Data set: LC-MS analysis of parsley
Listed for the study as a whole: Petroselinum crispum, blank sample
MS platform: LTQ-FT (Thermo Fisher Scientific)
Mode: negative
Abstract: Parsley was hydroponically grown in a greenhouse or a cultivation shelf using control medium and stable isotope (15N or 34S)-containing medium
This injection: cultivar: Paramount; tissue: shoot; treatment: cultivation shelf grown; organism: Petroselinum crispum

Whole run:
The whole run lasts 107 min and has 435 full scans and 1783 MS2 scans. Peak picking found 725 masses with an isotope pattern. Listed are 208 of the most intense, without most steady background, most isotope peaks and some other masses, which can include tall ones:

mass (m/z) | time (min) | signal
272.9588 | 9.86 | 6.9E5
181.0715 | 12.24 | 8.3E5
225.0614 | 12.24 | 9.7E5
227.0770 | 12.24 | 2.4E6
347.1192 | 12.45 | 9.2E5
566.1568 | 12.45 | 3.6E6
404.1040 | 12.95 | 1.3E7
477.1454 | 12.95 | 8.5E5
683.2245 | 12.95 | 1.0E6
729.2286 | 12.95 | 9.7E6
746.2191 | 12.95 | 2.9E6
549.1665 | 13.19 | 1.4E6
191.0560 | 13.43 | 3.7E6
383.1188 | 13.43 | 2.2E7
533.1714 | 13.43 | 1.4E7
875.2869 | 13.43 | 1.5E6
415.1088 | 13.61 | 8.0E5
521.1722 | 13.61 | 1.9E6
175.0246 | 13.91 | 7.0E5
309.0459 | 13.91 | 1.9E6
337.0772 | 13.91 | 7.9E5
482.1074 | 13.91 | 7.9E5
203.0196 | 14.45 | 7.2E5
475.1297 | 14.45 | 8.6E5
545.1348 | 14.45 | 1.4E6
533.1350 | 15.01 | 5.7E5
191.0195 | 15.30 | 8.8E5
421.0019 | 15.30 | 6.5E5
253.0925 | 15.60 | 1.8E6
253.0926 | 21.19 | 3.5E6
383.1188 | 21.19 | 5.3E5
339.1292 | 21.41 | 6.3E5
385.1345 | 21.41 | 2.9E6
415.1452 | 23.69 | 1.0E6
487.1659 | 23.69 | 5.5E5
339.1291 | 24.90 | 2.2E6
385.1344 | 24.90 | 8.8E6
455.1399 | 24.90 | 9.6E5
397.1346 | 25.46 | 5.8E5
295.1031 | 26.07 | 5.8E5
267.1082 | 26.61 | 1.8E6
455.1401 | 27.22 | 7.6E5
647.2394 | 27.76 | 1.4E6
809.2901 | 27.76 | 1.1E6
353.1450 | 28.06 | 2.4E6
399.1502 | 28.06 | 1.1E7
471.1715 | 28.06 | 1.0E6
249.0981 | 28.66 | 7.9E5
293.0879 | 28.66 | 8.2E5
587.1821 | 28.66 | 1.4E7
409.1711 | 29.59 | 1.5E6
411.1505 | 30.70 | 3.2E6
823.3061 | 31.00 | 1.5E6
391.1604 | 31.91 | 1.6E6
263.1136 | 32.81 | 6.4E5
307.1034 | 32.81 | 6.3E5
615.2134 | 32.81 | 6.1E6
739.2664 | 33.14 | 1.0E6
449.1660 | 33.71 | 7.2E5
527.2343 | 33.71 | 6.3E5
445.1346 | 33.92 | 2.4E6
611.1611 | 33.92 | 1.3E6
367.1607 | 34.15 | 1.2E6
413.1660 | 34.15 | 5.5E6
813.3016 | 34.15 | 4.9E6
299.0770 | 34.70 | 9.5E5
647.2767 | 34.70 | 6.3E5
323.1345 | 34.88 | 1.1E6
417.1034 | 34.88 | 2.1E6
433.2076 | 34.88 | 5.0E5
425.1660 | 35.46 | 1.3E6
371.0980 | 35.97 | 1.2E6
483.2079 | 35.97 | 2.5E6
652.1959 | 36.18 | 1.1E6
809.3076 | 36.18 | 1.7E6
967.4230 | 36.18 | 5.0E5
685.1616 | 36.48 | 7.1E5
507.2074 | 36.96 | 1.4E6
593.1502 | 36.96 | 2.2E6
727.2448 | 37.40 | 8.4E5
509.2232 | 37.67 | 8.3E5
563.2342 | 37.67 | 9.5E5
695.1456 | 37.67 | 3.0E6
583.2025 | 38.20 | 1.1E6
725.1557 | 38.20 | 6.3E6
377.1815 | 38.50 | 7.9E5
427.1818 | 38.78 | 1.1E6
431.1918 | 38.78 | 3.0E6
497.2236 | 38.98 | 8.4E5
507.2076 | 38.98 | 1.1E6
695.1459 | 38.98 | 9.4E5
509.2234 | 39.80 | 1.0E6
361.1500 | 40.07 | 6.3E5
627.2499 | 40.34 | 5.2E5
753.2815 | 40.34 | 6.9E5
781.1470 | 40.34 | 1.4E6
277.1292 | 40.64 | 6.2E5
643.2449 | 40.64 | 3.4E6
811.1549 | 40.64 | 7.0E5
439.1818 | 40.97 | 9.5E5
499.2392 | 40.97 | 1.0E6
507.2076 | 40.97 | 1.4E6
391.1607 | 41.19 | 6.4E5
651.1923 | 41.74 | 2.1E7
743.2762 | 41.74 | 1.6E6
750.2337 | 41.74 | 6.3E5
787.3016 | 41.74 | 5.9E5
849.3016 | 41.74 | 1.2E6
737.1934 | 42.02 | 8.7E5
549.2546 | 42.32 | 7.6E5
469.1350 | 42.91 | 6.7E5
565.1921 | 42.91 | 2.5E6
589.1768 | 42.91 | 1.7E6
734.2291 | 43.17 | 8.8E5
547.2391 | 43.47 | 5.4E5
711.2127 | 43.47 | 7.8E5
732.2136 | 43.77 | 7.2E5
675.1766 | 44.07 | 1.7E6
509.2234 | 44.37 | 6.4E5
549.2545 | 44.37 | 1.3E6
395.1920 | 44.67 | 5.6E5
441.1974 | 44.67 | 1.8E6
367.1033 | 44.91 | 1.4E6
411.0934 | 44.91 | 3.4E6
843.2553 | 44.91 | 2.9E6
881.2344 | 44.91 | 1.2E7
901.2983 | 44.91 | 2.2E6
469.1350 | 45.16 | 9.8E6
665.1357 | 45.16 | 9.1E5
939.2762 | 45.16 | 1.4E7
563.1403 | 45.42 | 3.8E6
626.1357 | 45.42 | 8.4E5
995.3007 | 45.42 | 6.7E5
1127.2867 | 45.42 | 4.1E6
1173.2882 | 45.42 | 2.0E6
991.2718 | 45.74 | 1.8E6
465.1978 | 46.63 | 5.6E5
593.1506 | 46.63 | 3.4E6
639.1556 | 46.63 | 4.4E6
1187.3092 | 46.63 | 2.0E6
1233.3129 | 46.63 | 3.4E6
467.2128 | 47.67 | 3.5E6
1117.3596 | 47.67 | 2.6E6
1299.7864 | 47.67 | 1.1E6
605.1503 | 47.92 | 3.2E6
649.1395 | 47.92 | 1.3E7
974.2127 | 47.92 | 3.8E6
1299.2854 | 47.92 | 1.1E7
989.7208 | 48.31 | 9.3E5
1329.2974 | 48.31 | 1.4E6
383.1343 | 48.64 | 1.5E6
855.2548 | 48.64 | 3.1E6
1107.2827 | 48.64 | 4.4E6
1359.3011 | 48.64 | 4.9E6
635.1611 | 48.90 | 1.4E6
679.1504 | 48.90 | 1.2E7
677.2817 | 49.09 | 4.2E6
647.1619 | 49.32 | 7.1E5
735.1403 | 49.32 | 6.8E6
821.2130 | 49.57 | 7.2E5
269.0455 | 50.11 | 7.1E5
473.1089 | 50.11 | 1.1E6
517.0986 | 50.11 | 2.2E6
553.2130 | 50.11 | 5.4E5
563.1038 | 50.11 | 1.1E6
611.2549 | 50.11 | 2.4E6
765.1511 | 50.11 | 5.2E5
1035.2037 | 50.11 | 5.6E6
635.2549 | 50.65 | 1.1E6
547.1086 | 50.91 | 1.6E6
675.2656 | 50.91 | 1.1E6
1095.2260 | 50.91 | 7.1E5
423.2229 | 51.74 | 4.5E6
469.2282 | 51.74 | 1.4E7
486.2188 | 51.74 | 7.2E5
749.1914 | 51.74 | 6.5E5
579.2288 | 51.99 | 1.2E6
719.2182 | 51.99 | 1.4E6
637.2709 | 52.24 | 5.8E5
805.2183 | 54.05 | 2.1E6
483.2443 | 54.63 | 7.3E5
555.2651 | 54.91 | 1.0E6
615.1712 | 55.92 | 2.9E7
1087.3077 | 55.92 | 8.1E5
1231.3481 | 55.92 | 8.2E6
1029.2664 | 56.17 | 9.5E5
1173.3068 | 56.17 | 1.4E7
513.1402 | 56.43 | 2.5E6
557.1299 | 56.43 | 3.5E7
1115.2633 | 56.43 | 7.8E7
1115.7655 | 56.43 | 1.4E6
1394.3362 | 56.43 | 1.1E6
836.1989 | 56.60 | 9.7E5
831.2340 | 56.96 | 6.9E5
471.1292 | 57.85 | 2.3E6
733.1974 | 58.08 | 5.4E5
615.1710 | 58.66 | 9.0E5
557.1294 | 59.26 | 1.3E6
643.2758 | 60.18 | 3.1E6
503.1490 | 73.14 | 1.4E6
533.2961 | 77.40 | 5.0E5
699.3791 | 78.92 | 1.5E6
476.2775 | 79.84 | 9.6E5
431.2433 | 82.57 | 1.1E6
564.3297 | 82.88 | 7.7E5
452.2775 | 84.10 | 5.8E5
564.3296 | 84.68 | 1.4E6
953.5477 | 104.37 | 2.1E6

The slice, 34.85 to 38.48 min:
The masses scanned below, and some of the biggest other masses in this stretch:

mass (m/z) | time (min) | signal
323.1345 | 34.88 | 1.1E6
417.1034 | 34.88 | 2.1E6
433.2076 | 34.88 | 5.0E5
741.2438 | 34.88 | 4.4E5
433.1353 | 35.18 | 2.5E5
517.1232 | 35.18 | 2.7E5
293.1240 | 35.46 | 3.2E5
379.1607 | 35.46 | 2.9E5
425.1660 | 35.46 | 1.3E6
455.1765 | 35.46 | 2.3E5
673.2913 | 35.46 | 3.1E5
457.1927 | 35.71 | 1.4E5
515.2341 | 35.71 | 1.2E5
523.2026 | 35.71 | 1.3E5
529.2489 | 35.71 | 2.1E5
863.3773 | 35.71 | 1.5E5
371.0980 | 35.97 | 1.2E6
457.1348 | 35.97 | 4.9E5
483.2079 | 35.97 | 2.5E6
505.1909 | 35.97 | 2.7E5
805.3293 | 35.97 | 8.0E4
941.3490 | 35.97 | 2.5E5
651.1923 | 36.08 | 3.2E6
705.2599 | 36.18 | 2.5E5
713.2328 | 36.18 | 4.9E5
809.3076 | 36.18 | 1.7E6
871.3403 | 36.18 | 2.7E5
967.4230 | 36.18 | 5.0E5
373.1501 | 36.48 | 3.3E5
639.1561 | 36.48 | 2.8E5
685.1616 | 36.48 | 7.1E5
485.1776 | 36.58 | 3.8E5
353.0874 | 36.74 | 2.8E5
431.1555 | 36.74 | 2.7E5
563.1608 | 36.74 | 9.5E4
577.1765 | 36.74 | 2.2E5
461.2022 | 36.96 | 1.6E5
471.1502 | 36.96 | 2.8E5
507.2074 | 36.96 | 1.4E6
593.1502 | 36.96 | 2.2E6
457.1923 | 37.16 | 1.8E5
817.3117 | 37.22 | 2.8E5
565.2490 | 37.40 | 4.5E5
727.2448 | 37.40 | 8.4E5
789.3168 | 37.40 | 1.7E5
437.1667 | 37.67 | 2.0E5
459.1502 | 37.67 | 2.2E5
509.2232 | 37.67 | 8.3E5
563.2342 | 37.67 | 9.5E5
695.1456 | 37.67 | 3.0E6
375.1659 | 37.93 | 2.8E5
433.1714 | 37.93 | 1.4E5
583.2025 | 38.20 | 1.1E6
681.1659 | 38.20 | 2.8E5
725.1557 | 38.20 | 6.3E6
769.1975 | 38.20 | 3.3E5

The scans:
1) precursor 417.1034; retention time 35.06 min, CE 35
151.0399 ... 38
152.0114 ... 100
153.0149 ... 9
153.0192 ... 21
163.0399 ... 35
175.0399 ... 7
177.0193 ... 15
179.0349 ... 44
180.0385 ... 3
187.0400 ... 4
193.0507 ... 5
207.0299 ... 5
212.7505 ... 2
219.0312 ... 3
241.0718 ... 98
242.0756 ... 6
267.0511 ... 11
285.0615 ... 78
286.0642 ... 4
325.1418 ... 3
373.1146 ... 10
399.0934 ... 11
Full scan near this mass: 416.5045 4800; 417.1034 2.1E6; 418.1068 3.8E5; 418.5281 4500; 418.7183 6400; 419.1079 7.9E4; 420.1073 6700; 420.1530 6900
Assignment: Ion C17H21O12-, likely [M-H]- of C17H22O12; structure open. Class: Organooxygen compounds.
Annotated peaks: 151.0399: C8H7O3-; 152.0114: C7H4O4-•; 153.0192: C7H5O4-; 163.0399: C9H7O3-; 175.0399: C10H7O3-; 177.0193: C9H5O4-; 179.0349: C9H7O4-; 193.0507: C10H9O4-; 207.0299: C10H7O5-; 241.0718: C11H13O6-; 267.0511: C12H11O7-; 285.0615: C12H13O8-; 373.1146: C16H21O10-; 399.0934: C17H19O11-

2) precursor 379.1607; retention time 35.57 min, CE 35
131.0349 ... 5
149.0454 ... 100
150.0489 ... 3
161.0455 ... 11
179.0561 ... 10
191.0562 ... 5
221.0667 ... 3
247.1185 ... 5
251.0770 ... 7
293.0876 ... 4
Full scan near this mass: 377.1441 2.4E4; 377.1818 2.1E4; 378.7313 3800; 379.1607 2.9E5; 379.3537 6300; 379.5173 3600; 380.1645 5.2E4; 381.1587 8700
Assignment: Ion formula C16H27O10-; adduct and structure open. Class: Fatty Acyls.
Annotated peaks: 131.0349: C5H7O4-; 149.0454: C5H9O5-; 161.0455: C6H9O5-; 179.0561: C6H11O6-; 191.0562: C7H11O6-; 247.1185: C11H19O6-; 251.0770: C9H15O8-; 293.0876: C11H17O9-

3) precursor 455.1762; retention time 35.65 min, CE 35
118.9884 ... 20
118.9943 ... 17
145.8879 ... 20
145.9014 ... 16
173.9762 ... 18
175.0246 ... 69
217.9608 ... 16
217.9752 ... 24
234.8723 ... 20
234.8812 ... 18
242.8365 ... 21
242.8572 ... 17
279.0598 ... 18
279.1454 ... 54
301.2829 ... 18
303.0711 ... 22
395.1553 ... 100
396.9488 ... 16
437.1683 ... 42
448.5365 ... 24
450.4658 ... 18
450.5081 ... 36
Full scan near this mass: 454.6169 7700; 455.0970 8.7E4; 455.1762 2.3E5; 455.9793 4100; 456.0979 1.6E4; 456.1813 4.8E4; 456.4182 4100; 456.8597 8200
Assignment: Best ion formula, uncertain: C18H31O13-. Much of the strong signal is not assigned to this ion.

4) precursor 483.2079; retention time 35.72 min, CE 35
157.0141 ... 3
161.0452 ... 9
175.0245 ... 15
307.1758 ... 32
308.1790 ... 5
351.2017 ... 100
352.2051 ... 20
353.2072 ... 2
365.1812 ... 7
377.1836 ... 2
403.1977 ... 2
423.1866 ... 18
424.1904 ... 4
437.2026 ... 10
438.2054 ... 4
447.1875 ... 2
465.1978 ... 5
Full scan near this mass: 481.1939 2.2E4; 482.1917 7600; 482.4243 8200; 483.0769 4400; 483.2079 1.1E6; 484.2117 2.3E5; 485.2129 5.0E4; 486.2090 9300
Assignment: Ion formula C20H35O13-; adduct and structure open.
Annotated peaks: 161.0452: C6H9O5-; 175.0245: C6H7O6-; 307.1758: C14H27O7-; 351.2017: C16H31O8-; 365.1812: C16H29O9-; 423.1866: C18H31O11-; 437.2026: C19H33O11-; 465.1978: C20H33O12-

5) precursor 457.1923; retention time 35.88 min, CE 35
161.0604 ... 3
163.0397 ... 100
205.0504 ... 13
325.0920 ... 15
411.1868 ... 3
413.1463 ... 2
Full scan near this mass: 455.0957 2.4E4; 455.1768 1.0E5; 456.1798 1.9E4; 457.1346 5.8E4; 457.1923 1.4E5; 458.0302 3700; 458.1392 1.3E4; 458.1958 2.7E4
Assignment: Tentative formulas, best first: C19H29N4O9-, score 0.15.

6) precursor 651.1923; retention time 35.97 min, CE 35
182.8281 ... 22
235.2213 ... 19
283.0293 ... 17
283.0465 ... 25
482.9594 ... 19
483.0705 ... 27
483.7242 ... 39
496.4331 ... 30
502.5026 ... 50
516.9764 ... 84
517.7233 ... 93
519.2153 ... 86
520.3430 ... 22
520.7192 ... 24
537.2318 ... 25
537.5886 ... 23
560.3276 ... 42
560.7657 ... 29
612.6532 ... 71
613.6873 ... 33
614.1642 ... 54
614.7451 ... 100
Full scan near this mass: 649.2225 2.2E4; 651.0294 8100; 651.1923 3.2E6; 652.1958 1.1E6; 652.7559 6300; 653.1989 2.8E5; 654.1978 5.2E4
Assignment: Best ion formula, uncertain: C30H35O16-. Much of the strong signal is not assigned to this ion.

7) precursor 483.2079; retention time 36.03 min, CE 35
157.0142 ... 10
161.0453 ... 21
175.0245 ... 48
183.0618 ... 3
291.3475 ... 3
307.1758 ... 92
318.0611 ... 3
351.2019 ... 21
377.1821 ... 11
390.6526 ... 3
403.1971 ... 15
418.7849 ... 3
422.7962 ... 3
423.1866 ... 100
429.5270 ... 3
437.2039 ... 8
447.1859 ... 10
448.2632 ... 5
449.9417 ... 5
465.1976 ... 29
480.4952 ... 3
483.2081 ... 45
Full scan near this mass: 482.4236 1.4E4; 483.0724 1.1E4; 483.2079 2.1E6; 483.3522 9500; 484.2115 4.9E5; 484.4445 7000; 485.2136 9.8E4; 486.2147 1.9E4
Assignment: Ion formula C20H35O13-; adduct and structure open.
Annotated peaks: 157.0142: C6H5O5-; 161.0453: C6H9O5-; 175.0245: C6H7O6-; 307.1758: C14H27O7-; 351.2019: C16H31O8-; 377.1821: C17H29O9-; 403.1971: C19H31O9-; 423.1866: C18H31O11-; 437.2039: C19H33O11-; 447.1859: C20H31O11-; 465.1976: C20H33O12-; 483.2081: C20H35O13- (precursor)

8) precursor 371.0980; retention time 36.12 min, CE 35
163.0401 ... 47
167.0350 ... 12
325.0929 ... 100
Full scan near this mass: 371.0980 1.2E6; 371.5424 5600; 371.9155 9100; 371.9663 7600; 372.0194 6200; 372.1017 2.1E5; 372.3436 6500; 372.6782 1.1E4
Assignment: Ion formula C16H19O10-; adduct and structure open.
Annotated peaks: 163.0401: C9H7O3-; 167.0350: C8H7O4-; 325.0929: C15H17O8-

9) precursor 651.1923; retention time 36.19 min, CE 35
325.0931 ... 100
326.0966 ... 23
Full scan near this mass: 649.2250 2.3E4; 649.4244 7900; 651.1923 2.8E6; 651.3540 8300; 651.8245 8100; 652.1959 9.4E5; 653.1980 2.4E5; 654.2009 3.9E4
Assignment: Ion formula C30H35O16-; adduct and structure open.
Annotated peaks: 325.0931: C15H17O8-

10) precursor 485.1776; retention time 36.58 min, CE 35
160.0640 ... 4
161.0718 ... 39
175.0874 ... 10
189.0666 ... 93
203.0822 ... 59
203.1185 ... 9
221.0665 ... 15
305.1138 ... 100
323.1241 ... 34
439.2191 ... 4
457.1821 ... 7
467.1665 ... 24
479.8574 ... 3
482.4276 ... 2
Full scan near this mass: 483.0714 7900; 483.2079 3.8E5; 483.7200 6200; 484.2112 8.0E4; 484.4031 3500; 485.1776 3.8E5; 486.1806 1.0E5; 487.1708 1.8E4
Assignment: Best ion formula, uncertain: C21H29N2O11-.
Annotated peaks: 161.0718: C9H9N2O-; 175.0874: C10H11N2O-; 189.0666: C10H9N2O2-; 203.0822: C11H11N2O2-; 203.1185: C12H15N2O-; 221.0665: C8H13O7-; 305.1138: C15H17N2O5-; 323.1241: C15H19N2O6-; 457.1821: C20H29N2O10-; 467.1665: C21H27N2O10-

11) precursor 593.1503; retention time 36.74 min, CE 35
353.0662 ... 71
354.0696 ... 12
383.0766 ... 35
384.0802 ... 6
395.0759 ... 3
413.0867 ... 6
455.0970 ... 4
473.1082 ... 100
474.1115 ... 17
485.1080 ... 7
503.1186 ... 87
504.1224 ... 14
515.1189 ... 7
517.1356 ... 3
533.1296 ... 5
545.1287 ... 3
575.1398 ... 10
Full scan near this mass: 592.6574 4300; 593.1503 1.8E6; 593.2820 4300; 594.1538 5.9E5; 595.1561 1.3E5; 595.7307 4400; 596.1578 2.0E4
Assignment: Tentative: Vicenin 2 (C27H30O15, [M-H]-), O=c1cc(-c2ccc(O)cc2)oc2c(C3OC(CO)C(O)C(O)C3O)c(O)c(C3OC(CO)C(O)C(O)C3O)c(O)c12, or a close isomer. (Phenylpropanoids and polyketides / Flavonoids).
Annotated peaks: 353.0662: C19H13O7-; 383.0766: C20H15O8-; 395.0759: C21H15O8-; 413.0867: C21H17O9-; 455.0970: C23H19O10-; 473.1082: C23H21O11-; 485.1080: C24H21O11-; 503.1186: C24H23O12-; 515.1189: C25H23O12-; 575.1398: C27H27O14-

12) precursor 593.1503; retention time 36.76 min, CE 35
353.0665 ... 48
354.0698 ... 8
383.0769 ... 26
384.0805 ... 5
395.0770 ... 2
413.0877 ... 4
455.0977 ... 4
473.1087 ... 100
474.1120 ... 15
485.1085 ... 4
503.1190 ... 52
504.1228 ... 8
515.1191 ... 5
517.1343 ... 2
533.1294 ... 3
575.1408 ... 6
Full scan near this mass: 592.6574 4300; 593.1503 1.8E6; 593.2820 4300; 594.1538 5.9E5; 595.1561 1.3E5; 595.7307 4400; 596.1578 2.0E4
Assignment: [M-H]- of C27H30O15. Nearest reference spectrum Vicenin 2, O=c1cc(-c2ccc(O)cc2)oc2c(C3OC(CO)C(O)C(O)C3O)c(O)c(C3OC(CO)C(O)C(O)C3O)c(O)c12; the fit is partial, so an isomer is as likely. Compound class: Phenylpropanoids and polyketides / Flavonoids.
Annotated peaks: 353.0665: C19H13O7-; 383.0769: C20H15O8-; 395.0770: C21H15O8-; 413.0877: C21H17O9-; 455.0977: C23H19O10-; 473.1087: C23H21O11-; 485.1085: C24H21O11-; 503.1190: C24H23O12-; 515.1191: C25H23O12-; 575.1408: C27H27O14-

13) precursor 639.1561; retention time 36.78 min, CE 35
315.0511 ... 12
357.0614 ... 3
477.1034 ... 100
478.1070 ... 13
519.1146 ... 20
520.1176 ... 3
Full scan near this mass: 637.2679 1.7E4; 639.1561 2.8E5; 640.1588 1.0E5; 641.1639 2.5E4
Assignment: Ion formula C28H31O17-; adduct and structure open.
Annotated peaks: 315.0511: C16H11O7-; 477.1034: C22H21O12-; 519.1146: C24H23O13-

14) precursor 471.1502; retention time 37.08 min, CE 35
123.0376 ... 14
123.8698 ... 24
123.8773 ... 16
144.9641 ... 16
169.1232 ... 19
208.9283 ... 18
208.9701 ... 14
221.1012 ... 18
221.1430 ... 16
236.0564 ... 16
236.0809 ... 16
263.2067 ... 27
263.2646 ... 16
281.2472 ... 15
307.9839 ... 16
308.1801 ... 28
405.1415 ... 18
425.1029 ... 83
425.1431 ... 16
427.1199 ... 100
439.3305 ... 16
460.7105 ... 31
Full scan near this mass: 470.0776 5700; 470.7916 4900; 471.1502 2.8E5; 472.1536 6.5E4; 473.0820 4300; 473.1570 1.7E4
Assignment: Best ion formula, uncertain: C21H27O12-. Much of the strong signal is not assigned to this ion.

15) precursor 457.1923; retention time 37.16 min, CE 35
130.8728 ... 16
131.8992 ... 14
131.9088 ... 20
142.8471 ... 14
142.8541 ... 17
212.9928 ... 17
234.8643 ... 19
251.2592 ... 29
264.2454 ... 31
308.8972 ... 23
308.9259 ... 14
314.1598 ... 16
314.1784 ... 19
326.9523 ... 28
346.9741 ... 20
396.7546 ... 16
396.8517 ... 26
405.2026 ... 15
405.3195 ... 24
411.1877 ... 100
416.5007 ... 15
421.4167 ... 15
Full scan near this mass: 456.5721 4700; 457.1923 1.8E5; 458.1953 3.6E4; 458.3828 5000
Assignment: Best ion formula, uncertain: C18H33O13-. Much of the strong signal is not assigned to this ion.

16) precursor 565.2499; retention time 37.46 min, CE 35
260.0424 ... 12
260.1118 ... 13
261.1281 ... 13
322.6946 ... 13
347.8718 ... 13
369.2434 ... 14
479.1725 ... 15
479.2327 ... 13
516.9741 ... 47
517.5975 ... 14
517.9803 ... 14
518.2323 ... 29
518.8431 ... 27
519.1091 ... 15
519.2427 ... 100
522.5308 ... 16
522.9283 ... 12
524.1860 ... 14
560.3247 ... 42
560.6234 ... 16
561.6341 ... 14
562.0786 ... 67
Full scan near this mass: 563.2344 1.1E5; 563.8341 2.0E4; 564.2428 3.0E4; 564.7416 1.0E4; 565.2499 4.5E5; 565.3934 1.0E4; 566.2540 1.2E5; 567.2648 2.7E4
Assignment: Best ion formula, uncertain: C25H41O14-. Much of the strong signal is not assigned to this ion.

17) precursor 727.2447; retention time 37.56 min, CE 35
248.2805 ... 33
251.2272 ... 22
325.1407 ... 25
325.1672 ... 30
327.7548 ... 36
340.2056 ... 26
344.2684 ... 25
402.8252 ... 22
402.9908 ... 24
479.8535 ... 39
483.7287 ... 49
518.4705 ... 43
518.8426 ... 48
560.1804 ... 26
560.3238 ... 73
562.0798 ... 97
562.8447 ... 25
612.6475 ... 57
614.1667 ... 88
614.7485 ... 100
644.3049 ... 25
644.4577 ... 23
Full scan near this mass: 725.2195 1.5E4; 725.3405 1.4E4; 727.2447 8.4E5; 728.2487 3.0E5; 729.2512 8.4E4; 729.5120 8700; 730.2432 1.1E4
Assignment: Best ion formula, uncertain: C33H43O18-. Much of the strong signal is not assigned to this ion.

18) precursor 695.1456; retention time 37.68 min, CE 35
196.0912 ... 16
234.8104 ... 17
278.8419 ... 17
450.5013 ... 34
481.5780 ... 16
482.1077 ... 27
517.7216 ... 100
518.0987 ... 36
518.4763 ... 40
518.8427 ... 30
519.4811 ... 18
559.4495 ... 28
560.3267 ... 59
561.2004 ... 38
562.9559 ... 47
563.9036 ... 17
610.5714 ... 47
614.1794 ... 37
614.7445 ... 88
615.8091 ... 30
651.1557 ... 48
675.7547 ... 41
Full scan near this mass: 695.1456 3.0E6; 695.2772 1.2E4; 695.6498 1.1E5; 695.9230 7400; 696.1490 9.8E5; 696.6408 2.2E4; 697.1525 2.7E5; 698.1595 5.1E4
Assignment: Best ion formula, uncertain: C30H31O19-. Much of the strong signal is not assigned to this ion.

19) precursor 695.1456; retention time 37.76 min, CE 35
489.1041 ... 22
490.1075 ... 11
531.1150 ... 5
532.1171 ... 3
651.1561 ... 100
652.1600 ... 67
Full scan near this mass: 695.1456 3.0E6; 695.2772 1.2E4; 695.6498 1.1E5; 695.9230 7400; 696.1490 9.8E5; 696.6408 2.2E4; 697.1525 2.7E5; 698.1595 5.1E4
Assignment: Ion C30H31O19-, likely [M-H]- of C30H32O19; structure open.
Annotated peaks: 489.1041: C23H21O12-; 531.1150: C25H23O13-; 651.1561: C29H31O17-

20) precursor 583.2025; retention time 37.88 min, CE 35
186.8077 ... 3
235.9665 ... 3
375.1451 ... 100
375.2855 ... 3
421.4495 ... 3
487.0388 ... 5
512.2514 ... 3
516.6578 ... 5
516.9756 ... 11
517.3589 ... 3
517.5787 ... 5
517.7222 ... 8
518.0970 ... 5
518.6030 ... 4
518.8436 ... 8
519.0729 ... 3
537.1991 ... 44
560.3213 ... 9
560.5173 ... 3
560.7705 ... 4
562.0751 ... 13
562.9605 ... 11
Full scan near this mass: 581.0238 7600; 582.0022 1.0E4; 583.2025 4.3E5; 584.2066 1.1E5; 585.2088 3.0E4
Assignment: Ion formula C27H35O14-; adduct and structure open.
Annotated peaks: 375.1451: C20H23O7-; 537.1991: C26H33O12-

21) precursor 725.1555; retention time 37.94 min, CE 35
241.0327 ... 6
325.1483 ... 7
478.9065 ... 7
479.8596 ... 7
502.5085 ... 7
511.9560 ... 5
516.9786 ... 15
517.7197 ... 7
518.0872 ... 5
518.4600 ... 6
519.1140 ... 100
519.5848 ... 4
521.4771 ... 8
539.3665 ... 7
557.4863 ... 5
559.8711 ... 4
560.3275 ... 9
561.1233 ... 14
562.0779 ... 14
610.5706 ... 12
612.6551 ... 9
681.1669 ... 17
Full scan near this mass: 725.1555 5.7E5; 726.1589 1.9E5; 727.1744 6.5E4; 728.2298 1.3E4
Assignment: Best ion formula, uncertain: C31H33O20-.
Annotated peaks: 519.1140: C24H23O13-; 561.1233: C26H25O14-; 562.0779: C28H18O13-•; 681.1669: C30H33O18-

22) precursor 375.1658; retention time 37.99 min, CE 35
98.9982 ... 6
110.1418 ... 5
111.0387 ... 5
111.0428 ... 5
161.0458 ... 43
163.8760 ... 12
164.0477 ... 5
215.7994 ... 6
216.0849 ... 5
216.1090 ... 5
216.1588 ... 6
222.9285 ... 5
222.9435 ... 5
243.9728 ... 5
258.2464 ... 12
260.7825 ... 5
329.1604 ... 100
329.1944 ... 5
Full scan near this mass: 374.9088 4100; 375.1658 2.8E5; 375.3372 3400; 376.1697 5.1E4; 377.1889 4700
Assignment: Ion formula C17H27O9-; adduct and structure open.
Annotated peaks: 161.0458: C6H9O5-; 329.1604: C16H25O7-

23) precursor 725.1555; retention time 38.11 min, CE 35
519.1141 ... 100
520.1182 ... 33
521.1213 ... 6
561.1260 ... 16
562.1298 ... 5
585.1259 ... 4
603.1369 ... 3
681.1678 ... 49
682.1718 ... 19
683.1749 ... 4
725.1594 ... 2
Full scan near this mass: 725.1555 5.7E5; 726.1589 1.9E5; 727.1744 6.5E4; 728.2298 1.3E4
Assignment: Ion C31H33O20-, likely [M-H]- of C31H34O20; structure open.
Annotated peaks: 519.1141: C24H23O13-; 561.1260: C26H25O14-; 585.1259: C28H25O14-; 681.1678: C30H33O18-; 725.1594: C31H33O20- (precursor)

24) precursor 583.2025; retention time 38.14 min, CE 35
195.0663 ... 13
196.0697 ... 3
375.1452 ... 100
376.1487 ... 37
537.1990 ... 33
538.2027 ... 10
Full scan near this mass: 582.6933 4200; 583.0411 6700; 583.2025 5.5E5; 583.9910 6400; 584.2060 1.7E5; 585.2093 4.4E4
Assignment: Ion formula C27H35O14-; adduct and structure open. Class: Lignan glycosides.
Annotated peaks: 195.0663: C10H11O4-; 375.1452: C20H23O7-; 537.1990: C26H33O12-

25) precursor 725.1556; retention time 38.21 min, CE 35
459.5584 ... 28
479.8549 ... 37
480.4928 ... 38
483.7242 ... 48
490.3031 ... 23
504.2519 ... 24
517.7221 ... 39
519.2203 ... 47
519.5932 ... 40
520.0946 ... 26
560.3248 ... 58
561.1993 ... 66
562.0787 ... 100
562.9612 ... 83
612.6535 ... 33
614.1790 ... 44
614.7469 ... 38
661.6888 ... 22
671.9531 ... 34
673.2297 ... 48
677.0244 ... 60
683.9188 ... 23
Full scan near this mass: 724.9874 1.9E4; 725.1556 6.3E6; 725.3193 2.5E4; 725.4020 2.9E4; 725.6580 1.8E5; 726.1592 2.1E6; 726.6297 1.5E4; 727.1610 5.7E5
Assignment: Best ion formula, uncertain: C31H33O20-. A better scan would help confirm this. Much of the strong signal is not assigned to this ion.

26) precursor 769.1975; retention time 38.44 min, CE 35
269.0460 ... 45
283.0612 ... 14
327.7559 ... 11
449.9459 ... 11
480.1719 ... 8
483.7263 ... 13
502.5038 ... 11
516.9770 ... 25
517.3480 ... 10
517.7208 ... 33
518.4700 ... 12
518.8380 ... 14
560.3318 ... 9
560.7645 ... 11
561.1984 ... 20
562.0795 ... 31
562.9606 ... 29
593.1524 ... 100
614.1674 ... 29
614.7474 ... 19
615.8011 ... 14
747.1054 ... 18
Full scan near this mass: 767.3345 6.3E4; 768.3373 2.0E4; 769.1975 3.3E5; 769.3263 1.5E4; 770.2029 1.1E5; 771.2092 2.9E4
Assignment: Best ion formula, uncertain: C37H37O18-.

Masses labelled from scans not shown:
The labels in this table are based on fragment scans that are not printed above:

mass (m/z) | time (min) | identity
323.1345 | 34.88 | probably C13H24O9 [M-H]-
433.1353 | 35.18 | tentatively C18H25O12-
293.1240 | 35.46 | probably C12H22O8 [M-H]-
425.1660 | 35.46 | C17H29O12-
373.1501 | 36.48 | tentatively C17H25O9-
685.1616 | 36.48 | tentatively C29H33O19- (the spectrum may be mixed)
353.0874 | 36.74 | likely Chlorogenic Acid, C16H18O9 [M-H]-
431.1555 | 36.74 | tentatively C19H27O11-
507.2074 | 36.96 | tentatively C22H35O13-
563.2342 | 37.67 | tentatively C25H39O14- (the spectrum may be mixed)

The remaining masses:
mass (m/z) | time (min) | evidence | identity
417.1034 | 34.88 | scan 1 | probably C17H22O12 [M-H]-
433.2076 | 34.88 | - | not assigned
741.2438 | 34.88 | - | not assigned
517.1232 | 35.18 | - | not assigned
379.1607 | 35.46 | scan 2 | C16H27O10-
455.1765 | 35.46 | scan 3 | tentatively C18H31O13- (the spectrum may be mixed)
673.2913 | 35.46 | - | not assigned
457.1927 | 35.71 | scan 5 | not assigned
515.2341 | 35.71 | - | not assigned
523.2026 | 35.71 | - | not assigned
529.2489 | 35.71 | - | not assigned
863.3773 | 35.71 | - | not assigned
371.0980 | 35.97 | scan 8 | C16H19O10-
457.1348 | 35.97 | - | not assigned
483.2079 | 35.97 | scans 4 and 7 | C20H35O13-
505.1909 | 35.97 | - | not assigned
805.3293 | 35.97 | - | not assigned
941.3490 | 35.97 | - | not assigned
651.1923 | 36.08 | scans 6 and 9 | tentatively C30H35O16- (the spectrum may be mixed)
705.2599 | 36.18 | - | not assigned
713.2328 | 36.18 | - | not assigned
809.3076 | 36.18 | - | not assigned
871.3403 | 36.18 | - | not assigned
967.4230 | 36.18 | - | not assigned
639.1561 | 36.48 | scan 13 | C28H31O17-
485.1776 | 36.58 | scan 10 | tentatively C21H29N2O11-
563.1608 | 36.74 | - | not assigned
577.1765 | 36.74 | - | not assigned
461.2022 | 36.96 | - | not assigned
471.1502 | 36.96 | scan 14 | tentatively C21H27O12- (the spectrum may be mixed)
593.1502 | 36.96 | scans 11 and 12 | tentatively Vicenin 2 or an isomer, C27H30O15 [M-H]-
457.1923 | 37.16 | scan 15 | tentatively C18H33O13- (the spectrum may be mixed)
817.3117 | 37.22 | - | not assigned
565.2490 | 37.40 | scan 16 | tentatively C25H41O14- (the spectrum may be mixed)
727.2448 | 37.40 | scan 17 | tentatively C33H43O18- (the spectrum may be mixed)
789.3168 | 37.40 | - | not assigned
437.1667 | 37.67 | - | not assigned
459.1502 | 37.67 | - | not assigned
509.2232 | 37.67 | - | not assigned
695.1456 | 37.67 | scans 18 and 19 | probably C30H32O19 [M-H]-
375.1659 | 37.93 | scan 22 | C17H27O9-
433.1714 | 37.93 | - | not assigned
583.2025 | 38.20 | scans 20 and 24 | C27H35O14-
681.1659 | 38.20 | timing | probably an in-source fragment of the molecule that gives 725.1557 (C31H34O20)
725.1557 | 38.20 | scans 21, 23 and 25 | probably C31H34O20 [M-H]-
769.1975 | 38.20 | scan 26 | tentatively C37H37O18-

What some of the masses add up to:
- At 38.20 min, 2 masses probably come from one molecule, C31H34O20: 725.1557 [M-H]- and 681.1659 fragment.